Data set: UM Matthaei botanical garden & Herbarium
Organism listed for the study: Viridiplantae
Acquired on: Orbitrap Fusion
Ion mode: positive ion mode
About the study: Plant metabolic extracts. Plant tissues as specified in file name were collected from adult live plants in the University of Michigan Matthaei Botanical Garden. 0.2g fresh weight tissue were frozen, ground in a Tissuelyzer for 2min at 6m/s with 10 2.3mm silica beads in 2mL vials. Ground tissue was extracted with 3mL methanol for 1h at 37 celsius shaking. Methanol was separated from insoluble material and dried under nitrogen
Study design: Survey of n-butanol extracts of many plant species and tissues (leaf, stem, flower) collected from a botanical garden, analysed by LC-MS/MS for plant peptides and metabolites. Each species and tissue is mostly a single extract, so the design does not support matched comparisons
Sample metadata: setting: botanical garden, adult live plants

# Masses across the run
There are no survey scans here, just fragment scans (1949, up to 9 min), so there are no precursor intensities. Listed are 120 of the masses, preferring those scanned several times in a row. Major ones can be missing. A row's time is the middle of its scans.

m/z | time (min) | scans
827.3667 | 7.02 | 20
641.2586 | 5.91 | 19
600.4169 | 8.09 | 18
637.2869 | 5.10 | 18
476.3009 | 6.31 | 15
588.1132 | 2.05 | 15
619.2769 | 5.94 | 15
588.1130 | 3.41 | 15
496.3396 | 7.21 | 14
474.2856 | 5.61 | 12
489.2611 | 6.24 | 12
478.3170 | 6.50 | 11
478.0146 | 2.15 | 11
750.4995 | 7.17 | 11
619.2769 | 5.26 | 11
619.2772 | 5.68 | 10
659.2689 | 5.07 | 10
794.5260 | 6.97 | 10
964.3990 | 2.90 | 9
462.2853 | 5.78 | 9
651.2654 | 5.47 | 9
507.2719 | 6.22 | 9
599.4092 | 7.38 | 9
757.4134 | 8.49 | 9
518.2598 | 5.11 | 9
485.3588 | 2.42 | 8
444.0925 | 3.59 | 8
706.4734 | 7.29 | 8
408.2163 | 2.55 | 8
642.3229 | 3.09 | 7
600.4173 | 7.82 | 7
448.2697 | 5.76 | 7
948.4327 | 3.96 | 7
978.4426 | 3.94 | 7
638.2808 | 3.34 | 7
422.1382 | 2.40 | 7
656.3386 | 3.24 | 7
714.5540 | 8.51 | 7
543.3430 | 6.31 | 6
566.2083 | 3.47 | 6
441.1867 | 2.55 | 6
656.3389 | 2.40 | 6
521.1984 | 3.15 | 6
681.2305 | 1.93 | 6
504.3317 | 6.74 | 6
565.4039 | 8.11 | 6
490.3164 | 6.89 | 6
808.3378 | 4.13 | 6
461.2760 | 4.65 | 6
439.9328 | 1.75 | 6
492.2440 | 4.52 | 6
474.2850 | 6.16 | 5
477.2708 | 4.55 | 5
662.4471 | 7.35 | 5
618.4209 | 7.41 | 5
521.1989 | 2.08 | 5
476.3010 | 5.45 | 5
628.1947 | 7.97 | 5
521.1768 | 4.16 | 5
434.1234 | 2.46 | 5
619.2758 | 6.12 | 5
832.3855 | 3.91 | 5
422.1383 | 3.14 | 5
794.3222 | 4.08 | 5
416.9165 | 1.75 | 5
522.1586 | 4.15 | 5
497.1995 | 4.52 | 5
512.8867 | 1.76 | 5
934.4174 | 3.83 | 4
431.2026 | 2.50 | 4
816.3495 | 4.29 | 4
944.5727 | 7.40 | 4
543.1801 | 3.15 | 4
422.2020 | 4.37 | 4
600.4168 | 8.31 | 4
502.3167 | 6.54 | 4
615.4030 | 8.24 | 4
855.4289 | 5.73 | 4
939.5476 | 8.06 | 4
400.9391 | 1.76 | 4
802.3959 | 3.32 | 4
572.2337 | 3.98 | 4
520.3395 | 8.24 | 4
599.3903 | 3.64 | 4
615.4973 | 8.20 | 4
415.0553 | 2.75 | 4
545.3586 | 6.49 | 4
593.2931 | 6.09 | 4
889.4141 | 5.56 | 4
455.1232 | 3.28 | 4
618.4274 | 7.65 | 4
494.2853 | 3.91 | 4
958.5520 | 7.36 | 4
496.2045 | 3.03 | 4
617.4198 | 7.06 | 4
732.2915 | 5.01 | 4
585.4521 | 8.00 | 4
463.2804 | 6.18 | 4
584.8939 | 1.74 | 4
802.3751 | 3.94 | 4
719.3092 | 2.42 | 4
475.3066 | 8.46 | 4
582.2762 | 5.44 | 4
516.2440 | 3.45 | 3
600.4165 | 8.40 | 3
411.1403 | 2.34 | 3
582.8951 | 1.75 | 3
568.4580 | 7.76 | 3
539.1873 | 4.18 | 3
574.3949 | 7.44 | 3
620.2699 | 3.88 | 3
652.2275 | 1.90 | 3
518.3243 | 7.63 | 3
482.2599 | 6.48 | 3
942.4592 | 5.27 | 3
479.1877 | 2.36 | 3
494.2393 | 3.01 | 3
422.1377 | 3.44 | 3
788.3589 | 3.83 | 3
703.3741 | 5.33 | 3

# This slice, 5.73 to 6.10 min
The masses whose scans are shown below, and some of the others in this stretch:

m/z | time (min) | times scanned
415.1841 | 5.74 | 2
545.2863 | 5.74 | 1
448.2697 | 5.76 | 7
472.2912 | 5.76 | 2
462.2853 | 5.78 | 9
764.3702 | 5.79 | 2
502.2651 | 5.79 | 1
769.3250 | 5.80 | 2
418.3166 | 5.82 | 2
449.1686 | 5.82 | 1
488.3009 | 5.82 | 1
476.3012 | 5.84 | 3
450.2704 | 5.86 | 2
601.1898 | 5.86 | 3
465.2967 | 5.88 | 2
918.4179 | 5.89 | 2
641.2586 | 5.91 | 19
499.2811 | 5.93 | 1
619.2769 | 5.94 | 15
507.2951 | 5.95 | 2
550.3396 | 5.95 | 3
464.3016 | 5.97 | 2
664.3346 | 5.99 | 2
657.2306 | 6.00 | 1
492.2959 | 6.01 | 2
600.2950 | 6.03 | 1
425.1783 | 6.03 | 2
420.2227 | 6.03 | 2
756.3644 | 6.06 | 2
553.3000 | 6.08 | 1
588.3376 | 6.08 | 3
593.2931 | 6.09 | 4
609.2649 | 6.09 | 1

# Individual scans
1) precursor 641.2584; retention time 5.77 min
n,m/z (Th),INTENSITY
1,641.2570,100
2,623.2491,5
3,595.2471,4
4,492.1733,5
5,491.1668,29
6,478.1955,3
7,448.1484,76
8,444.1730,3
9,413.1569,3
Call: Likely formula C33H38N4O8 ([M+Na]+, ion C33H38N4NaO8+). This ion alone may not settle the call.
Peaks:
641.2570: precursor
623.2491: C33H36N4NaO7+
491.1668: C24H26N3NaO7+•
478.1955: C24H29N3NaO6+
448.1484: C22H23N3NaO6+
413.1569: C21H26NaO7+

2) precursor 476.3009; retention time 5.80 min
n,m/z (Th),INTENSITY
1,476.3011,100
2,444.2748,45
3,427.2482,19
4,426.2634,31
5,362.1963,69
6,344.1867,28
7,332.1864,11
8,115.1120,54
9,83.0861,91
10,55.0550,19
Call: The ion is C27H42NO6+.
Peaks:
476.3011: precursor
444.2748: C26H38NO5+
427.2482: C26H35O5+
426.2634: C26H36NO4+
362.1963: C20H28NO5+
344.1867: C20H26NO4+
332.1864: C19H26NO4+
115.1120: C7H15O+
83.0861: C6H11+
55.0550: C4H7+

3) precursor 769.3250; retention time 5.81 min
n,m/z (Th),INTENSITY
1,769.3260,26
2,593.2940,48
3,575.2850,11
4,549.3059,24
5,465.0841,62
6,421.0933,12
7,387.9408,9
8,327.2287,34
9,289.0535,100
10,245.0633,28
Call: Likely formula C35H54O17 ([M+Na]+, ion C35H54NaO17+).
Peaks:
769.3260: precursor
593.2940: C29H46NaO11+
421.0933: C23H17O8+
289.0535: C9H14NaO9+
245.0633: C8H14NaO7+

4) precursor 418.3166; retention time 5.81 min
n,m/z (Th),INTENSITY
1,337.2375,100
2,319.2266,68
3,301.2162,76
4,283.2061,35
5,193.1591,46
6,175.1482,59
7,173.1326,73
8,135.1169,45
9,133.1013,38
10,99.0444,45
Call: Candidate ion formulas, none certain: C22H44NO6+ 0.80. Assuming C22H44NO6+: fragment formulas: 337.2375 C20H33O4+, 319.2266 C20H31O3+, 301.2162 C20H29O2+, 193.1591 C13H21O+, 175.1482 C13H19+, 173.1326 C13H17+, 135.1169 C10H15+, 133.1013 C10H13+, 99.0444 C5H7O2+.

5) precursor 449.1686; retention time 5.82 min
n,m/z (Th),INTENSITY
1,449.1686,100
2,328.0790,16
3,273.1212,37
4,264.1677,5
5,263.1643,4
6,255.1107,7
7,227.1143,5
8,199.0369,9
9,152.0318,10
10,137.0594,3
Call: Ion formula probably C23H26N2NaO6+.
Peaks:
449.1686: precursor
328.0790: C15H15NNaO6+
273.1212: C13H18N2NaO3+
263.1643: C16H23O3+
255.1107: C13H16N2NaO2+
199.0369: C10H8NaO3+
152.0318: C5H7NNaO3+
137.0594: C8H9O2+

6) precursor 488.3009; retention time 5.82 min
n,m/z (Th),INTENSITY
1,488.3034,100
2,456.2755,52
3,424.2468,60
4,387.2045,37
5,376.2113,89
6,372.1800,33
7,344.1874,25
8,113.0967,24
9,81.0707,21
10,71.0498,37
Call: Ion formula probably C28H42NO6+.

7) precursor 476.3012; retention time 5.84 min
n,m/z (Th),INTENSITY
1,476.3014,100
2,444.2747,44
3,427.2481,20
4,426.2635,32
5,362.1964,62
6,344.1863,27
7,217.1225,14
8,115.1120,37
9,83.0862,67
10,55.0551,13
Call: The ion is C27H42NO6+.
Peaks:
476.3014: precursor
444.2747: C26H38NO5+
427.2481: C26H35O5+
426.2635: C26H36NO4+
362.1964: C20H28NO5+
344.1863: C20H26NO4+
217.1225: C14H17O2+
115.1120: C7H15O+
83.0862: C6H11+
55.0551: C4H7+

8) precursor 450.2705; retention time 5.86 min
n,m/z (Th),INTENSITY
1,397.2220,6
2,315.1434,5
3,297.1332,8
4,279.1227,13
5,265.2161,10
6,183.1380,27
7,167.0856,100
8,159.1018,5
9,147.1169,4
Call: Candidate ion formulas, none certain: C21H40NO9+ 0.23. Fragments with one fitting formula: 159.1018 C8H15O3+.

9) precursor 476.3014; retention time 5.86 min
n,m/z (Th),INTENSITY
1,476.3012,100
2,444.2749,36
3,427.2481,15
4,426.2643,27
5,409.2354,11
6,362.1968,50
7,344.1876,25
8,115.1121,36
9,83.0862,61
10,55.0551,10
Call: The ion is C27H42NO6+.
Peaks:
476.3012: precursor
444.2749: C26H38NO5+
427.2481: C26H35O5+
426.2643: C26H36NO4+
362.1968: C20H28NO5+
115.1121: C7H15O+
83.0862: C6H11+
55.0551: C4H7+

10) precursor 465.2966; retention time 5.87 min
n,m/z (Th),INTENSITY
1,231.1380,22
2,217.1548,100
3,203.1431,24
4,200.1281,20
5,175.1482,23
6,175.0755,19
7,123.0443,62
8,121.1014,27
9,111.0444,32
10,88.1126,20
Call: Ion formula probably C25H41N2O6+. This ion alone may not settle the call.
Peaks:
231.1380: C15H19O2+
217.1548: C10H21N2O3+
203.1431: C14H19O+
200.1281: C10H18NO3+
175.1482: C13H19+
175.0755: C11H11O2+
123.0443: C7H7O2+
121.1014: C9H13+
111.0444: C6H7O2+
88.1126: C5H14N+

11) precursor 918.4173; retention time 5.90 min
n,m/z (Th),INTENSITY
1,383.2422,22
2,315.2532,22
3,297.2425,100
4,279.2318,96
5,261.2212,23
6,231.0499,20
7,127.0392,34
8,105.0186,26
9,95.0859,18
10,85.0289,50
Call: Ion formula probably C39H68NO23+.
Peaks:
315.2532: C18H35O4+
297.2425: C18H33O3+
279.2318: C18H31O2+
261.2212: C18H29O+
231.0499: C9H11O7+
127.0392: C6H7O3+
105.0186: C3H5O4+
95.0859: C7H11+
85.0289: C4H5O2+

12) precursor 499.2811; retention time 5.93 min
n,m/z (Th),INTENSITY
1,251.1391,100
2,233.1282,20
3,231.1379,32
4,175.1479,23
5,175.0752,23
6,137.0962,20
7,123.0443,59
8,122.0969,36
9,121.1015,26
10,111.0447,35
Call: Ion formula probably C28H39N2O6+. This ion alone may not settle the call.
Peaks:
251.1391: C13H19N2O3+
233.1282: C13H17N2O2+
231.1379: C15H19O2+
175.1479: C13H19+
175.0752: C11H11O2+
137.0962: C9H13O+
123.0443: C7H7O2+
122.0969: C8H12N+
121.1015: C9H13+
111.0447: C6H7O2+

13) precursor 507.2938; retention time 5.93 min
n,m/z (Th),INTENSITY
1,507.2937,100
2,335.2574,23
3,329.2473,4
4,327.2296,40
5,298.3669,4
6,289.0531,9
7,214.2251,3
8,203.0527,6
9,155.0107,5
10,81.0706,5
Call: Likely formula C26H44O8 ([M+Na]+, ion C26H44NaO8+). Class: Prenol lipids. A better scan would help confirm this.
Peaks:
507.2937: precursor
329.2473: C22H33O2+
327.2296: C20H32NaO2+
203.0527: C6H12NaO6+
81.0706: C6H9+

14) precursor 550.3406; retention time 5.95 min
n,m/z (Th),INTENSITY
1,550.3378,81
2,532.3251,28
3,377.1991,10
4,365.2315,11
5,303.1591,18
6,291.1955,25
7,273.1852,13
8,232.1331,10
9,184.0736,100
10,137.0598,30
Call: Fragments with one fitting formula: 137.0598 C8H9O2+.

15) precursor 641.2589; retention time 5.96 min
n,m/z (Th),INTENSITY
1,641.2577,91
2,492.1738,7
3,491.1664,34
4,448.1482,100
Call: Likely formula C33H38N4O8 ([M+Na]+, ion C33H38N4NaO8+). This ion alone may not settle the call.
Peaks:
641.2577: precursor
492.1738: C24H27N3NaO7+
491.1664: C24H26N3NaO7+•
448.1482: C22H23N3NaO6+

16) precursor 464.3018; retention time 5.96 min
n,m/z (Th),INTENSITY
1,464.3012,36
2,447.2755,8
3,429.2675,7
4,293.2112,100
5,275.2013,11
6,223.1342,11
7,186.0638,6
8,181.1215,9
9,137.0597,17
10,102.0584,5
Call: Ion formula probably C26H42NO6+.
Peaks:
464.3012: precursor
447.2755: C26H39O6+
293.2112: C18H29O3+
275.2013: C18H27O2+
223.1342: C13H19O3+
137.0597: C8H9O2+

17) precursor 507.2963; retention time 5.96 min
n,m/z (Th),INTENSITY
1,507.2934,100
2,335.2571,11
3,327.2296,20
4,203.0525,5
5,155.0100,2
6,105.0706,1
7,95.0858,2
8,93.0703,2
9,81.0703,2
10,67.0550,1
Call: Ion formula probably C28H43O8+. A better scan would help confirm this.

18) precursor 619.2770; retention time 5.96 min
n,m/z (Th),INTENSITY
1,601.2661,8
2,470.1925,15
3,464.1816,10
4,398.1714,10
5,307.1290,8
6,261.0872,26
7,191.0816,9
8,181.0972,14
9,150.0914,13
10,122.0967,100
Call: Comes out with scan 1, and together they fit one molecule, C33H38N4O8, as [M+Na]+ there and [M+H]+ here. That would make the ion C33H39N4O8+.
Peaks:
601.2661: C33H37N4O7+
470.1925: C24H28N3O7+
464.1816: C25H26N3O6+
398.1714: C21H24N3O5+
307.1290: C15H19N2O5+
261.0872: C13H13N2O4+
191.0816: C10H11N2O2+
181.0972: C9H13N2O2+
150.0914: C9H12NO+
122.0967: C8H12N+

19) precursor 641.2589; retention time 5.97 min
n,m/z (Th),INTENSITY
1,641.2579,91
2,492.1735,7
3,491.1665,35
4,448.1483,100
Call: Likely formula C33H38N4O8 ([M+Na]+, ion C33H38N4NaO8+). This ion alone may not settle the call.
Peaks:
641.2579: precursor
492.1735: C24H27N3NaO7+
491.1665: C24H26N3NaO7+•
448.1483: C22H23N3NaO6+

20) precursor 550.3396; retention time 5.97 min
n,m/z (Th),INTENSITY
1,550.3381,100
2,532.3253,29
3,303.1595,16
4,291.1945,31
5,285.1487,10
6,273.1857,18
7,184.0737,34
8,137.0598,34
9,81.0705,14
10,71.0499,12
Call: Fragments with one fitting formula: 81.0705 C6H9+.

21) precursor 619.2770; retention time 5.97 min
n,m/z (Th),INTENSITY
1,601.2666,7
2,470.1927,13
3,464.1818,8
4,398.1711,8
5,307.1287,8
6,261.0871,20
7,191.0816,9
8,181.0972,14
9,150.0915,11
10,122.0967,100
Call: This mass peaks at the same time as that of scan 1, and the two masses fit one molecule, C33H38N4O8, as [M+Na]+ there and [M+H]+ here. The ion is then C33H39N4O8+.
Peaks:
601.2666: C33H37N4O7+
470.1927: C24H28N3O7+
464.1818: C25H26N3O6+
398.1711: C21H24N3O5+
307.1287: C15H19N2O5+
261.0871: C13H13N2O4+
191.0816: C10H11N2O2+
181.0972: C9H13N2O2+
150.0915: C9H12NO+
122.0967: C8H12N+

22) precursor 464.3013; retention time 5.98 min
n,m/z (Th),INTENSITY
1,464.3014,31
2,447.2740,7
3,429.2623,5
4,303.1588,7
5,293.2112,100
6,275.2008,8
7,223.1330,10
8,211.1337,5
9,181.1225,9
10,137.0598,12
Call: Ion formula probably C26H42NO6+.
Peaks:
464.3014: precursor
447.2740: C26H39O6+
303.1588: C18H23O4+
293.2112: C18H29O3+
275.2008: C18H27O2+
223.1330: C13H19O3+
211.1337: C12H19O3+
181.1225: C11H17O2+
137.0598: C8H9O2+

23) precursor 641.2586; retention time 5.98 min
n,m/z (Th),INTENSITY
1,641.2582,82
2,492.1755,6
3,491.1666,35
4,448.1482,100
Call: Likely formula C33H38N4O8 ([M+Na]+, ion C33H38N4NaO8+). This ion alone may not settle the call.
Peaks:
641.2582: precursor
492.1755: C24H27N3NaO7+
491.1666: C24H26N3NaO7+•
448.1482: C22H23N3NaO6+

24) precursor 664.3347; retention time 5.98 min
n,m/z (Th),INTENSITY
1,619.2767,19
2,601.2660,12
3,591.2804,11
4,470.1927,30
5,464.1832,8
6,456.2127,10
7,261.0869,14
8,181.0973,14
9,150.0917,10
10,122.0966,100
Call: Precursor loses C2H7N to 619.2767. Fragments with one fitting formula: 150.0917 C9H12NO+, 122.0966 C8H12N+.

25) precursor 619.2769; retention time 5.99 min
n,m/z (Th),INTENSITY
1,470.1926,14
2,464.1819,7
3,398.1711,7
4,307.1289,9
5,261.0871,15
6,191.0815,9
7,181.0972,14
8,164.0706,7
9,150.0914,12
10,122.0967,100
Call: This mass peaks at the same time as that of scan 1, and together they fit one molecule, C33H38N4O8, as [M+Na]+ there and [M+H]+ here. That would make the ion C33H39N4O8+.
Peaks:
470.1926: C24H28N3O7+
464.1819: C25H26N3O6+
398.1711: C21H24N3O5+
307.1289: C15H19N2O5+
261.0871: C13H13N2O4+
191.0815: C10H11N2O2+
181.0972: C9H13N2O2+
164.0706: C9H10NO2+
150.0914: C9H12NO+
122.0967: C8H12N+

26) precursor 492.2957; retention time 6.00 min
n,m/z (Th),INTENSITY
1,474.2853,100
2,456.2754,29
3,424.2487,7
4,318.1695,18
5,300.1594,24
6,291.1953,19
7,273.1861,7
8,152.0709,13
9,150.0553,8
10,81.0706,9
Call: The ion is C27H42NO7+.
Peaks:
474.2853: C27H40NO6+
456.2754: C27H38NO5+
424.2487: C26H34NO4+
318.1695: C18H24NO4+
300.1594: C18H22NO3+
291.1953: C18H27O3+
273.1861: C18H25O2+
152.0709: C8H10NO2+
150.0553: C8H8NO2+
81.0706: C6H9+

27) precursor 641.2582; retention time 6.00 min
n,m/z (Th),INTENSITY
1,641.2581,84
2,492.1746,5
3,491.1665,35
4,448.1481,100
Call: Likely formula C33H38N4O8 ([M+Na]+, ion C33H38N4NaO8+). This ion alone may not settle the call.
Peaks:
641.2581: precursor
492.1746: C24H27N3NaO7+
491.1665: C24H26N3NaO7+•
448.1481: C22H23N3NaO6+

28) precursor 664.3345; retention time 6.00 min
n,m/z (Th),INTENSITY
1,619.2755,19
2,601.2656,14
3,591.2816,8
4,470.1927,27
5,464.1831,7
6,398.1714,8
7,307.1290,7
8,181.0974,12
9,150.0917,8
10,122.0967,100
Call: Fragments with one fitting formula: 150.0917 C9H12NO+, 122.0967 C8H12N+.

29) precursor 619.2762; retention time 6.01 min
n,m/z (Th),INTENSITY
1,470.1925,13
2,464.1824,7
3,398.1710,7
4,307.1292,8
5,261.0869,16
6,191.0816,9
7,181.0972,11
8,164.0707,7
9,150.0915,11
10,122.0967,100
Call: This mass peaks at the same time as that of scan 1, and the two masses fit one molecule, C33H38N4O8, as [M+Na]+ there and [M+H]+ here. The ion is then C33H39N4O8+.
Peaks:
470.1925: C24H28N3O7+
464.1824: C25H26N3O6+
398.1710: C21H24N3O5+
307.1292: C15H19N2O5+
261.0869: C13H13N2O4+
191.0816: C10H11N2O2+
181.0972: C9H13N2O2+
164.0707: C9H10NO2+
150.0915: C9H12NO+
122.0967: C8H12N+

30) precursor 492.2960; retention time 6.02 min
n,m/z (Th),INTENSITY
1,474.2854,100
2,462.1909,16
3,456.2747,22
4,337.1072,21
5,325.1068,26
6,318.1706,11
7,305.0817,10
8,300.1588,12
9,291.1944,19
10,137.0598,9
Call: The ion is C27H42NO7+.
Peaks:
474.2854: C27H40NO6+
456.2747: C27H38NO5+
318.1706: C18H24NO4+
137.0598: C8H9O2+

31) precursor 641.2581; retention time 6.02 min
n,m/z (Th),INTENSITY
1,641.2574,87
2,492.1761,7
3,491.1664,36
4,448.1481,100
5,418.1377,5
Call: Likely formula C33H38N4O8 ([M+Na]+, ion C33H38N4NaO8+). This ion alone may not settle the call.
Peaks:
641.2574: precursor
491.1664: C24H26N3NaO7+•
448.1481: C22H23N3NaO6+
418.1377: C21H21N3NaO5+

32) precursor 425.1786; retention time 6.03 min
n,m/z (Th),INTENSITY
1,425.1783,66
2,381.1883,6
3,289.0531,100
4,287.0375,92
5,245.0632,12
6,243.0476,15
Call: Likely formula C19H30O9 ([M+Na]+, ion C19H30NaO9+).
Structure candidates for C19H30O9 [M+Na]+, most likely first:
0.49 C=CC(C)(CCC=C(C)C)OC1OC(COC(=O)CC(=O)O)C(O)C(O)C1O
0.18 CC(C)=CCCC(C)=CCOC1OC(COC(=O)CC(=O)O)C(O)C(O)C1O
0.33 something else
Peaks:
425.1783: precursor
381.1883: C18H30NaO7+
289.0531: C9H14NaO9+
287.0375: C9H12NaO9+
245.0632: C8H14NaO7+
243.0476: C8H12NaO7+

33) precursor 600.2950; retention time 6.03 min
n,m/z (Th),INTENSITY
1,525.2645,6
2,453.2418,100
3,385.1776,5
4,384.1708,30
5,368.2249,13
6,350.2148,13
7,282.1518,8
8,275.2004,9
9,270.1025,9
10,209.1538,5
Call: Candidate ion formulas, none certain: C28H46N3O9S+ 0.52. The first would be C28H45N3O9S as [M+H]+. Assuming C28H46N3O9S+: peaks explained: 525.2645 C26H41N2O7S+, 453.2418 C23H37N2O5S+, 368.2249 C20H34NO3S+, 350.2148 C20H32NO2S+, 282.1518 C15H24NO2S+, 275.2004 C18H27O2+, 270.1025 C18H12N3+, 209.1538 C13H21O2+.

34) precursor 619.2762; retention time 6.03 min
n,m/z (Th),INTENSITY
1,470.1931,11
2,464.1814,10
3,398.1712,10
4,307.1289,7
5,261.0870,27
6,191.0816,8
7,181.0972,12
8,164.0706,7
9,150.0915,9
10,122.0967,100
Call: This mass peaks at the same time as that of scan 1, and the two masses fit one molecule, C33H38N4O8, as [M+Na]+ there and [M+H]+ here. The ion is then C33H39N4O8+.
Peaks:
470.1931: C24H28N3O7+
464.1814: C25H26N3O6+
398.1712: C21H24N3O5+
307.1289: C15H19N2O5+
261.0870: C13H13N2O4+
191.0816: C10H11N2O2+
181.0972: C9H13N2O2+
164.0706: C9H10NO2+
150.0915: C9H12NO+
122.0967: C8H12N+

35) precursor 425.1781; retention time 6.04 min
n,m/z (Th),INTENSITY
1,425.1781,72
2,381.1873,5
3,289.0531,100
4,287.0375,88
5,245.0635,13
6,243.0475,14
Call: Likely formula C19H30O9 ([M+Na]+, ion C19H30NaO9+).
Structure candidates for C19H30O9 [M+Na]+, most likely first:
0.49 C=CC(C)(CCC=C(C)C)OC1OC(COC(=O)CC(=O)O)C(O)C(O)C1O
0.18 CC(C)=CCCC(C)=CCOC1OC(COC(=O)CC(=O)O)C(O)C(O)C1O
0.33 something else
Peaks:
425.1781: precursor
289.0531: C9H14NaO9+
287.0375: C9H12NaO9+
245.0635: C8H14NaO7+
243.0475: C8H12NaO7+

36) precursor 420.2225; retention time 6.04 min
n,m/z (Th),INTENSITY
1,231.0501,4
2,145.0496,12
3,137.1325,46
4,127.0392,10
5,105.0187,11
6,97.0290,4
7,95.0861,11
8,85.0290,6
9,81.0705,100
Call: Elutes with scan 32, and the two masses fit one molecule, C19H30O9, as [M+Na]+ there and [M+NH4]+ here. The ion is then C19H34NO9+.
Structure candidates for C19H30O9 [M+NH4]+, most likely first:
0.44 C=CC(C)(CCC=C(C)C)OC1OC(COC(=O)CC(=O)O)C(O)C(O)C1O
0.33 CC(C)=CCCC(C)=CCOC1OC(COC(=O)CC(=O)O)C(O)C(O)C1O
0.23 something else
Peaks:
231.0501: C9H11O7+
145.0496: C6H9O4+
137.1325: C10H17+
127.0392: C6H7O3+
105.0187: C3H5O4+
97.0290: C5H5O2+
95.0861: C7H11+
85.0290: C4H5O2+
81.0705: C6H9+

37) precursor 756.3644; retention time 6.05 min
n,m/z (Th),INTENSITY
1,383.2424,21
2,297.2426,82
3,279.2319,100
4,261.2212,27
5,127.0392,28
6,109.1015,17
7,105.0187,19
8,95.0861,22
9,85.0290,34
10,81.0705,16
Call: Likely formula C33H54O18 ([M+NH4]+, ion C33H58NO18+).
Peaks:
383.2424: C21H35O6+
297.2426: C18H33O3+
279.2319: C18H31O2+
261.2212: C18H29O+
127.0392: C6H7O3+
109.1015: C8H13+
105.0187: C3H5O4+
95.0861: C7H11+
85.0290: C4H5O2+
81.0705: C6H9+

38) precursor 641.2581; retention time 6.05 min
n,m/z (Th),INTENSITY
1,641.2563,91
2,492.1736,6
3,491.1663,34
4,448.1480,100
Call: Likely formula C33H38N4O8 ([M+Na]+, ion C33H38N4NaO8+). This ion alone may not settle the call.
Peaks:
641.2563: precursor
492.1736: C24H27N3NaO7+
491.1663: C24H26N3NaO7+•
448.1480: C22H23N3NaO6+

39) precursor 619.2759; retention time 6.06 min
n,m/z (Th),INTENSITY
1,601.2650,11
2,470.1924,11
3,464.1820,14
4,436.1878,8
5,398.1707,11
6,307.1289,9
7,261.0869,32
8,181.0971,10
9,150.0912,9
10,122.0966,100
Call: This mass peaks at the same time as that of scan 1, and the two masses fit one molecule, C33H38N4O8, as [M+Na]+ there and [M+H]+ here. That would make the ion C33H39N4O8+.
Peaks:
601.2650: C33H37N4O7+
470.1924: C24H28N3O7+
464.1820: C25H26N3O6+
436.1878: C24H26N3O5+
398.1707: C21H24N3O5+
307.1289: C15H19N2O5+
261.0869: C13H13N2O4+
181.0971: C9H13N2O2+
150.0912: C9H12NO+
122.0966: C8H12N+

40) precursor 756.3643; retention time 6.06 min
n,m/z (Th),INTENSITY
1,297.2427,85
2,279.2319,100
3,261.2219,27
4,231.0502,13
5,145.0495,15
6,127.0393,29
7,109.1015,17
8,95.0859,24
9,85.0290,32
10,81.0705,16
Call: Likely formula C33H54O18 ([M+NH4]+, ion C33H58NO18+).
Peaks:
297.2427: C18H33O3+
279.2319: C18H31O2+
261.2219: C18H29O+
231.0502: C9H11O7+
145.0495: C6H9O4+
127.0393: C6H7O3+
109.1015: C8H13+
95.0859: C7H11+
85.0290: C4H5O2+
81.0705: C6H9+

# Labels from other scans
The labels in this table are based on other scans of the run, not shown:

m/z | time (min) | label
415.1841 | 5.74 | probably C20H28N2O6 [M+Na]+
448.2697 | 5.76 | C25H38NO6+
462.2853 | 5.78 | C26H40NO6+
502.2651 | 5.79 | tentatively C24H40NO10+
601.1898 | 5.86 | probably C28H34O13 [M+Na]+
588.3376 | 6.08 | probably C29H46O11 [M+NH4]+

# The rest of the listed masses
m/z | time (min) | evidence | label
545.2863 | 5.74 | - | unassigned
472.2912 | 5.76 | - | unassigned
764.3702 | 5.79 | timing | probably [M+NH4]+ of the molecule that gives 769.3250 (C35H54O17)
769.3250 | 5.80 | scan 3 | probably C35H54O17 [M+Na]+
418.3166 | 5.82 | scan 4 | unassigned
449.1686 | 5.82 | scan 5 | tentatively C23H26N2NaO6+
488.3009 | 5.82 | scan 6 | tentatively C28H42NO6+
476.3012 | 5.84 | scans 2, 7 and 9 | C27H42NO6+
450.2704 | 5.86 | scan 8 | unassigned
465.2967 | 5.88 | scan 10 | tentatively C25H41N2O6+
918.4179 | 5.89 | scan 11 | tentatively C39H68NO23+
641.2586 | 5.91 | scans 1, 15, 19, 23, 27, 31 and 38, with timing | probably [M+Na]+ of the molecule that gives 619.2769 (C33H38N4O8)
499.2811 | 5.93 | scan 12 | tentatively C28H39N2O6+
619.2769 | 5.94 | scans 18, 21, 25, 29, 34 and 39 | probably C33H38N4O8 [M+H]+
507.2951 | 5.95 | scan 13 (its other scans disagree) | probably C26H44O8 [M+Na]+
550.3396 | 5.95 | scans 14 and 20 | unassigned
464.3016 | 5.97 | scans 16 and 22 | tentatively C26H42NO6+
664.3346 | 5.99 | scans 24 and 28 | unassigned
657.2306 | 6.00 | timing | probably [M+K]+ of the molecule that gives 619.2769 (C33H38N4O8)
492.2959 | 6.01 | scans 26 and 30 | C27H42NO7+
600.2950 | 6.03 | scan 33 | unassigned
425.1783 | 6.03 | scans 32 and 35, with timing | probably [M+Na]+ of the molecule that gives 420.2227 (C19H30O9)
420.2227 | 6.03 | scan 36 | probably C19H30O9 [M+NH4]+
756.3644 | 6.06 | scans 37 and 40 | probably C33H54O18 [M+NH4]+
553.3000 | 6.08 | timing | probably [M+H-H2O]+ of the molecule that gives 588.3376 (C29H46O11)
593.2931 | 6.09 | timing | probably [M+Na]+ of the molecule that gives 588.3376 (C29H46O11)
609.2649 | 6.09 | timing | probably [M+K]+ of the molecule that gives 588.3376 (C29H46O11)

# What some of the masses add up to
- At 5.80 min, 2 masses probably come from one molecule, C35H54O17: 769.3250 [M+Na]+ and 764.3702 [M+NH4]+.
- At 5.94 min, 3 masses probably come from one molecule, C33H38N4O8: 619.2769 [M+H]+, 641.2586 [M+Na]+ and 657.2306 [M+K]+.
- At 6.03 min, 2 masses probably come from one molecule, C19H30O9: 420.2227 [M+NH4]+ and 425.1783 [M+Na]+.
- At 6.08 min, 4 masses probably come from one molecule, C29H46O11: 588.3376 [M+NH4]+, 593.2931 [M+Na]+, 609.2649 [M+K]+ and 553.3000 [M+H-H2O]+.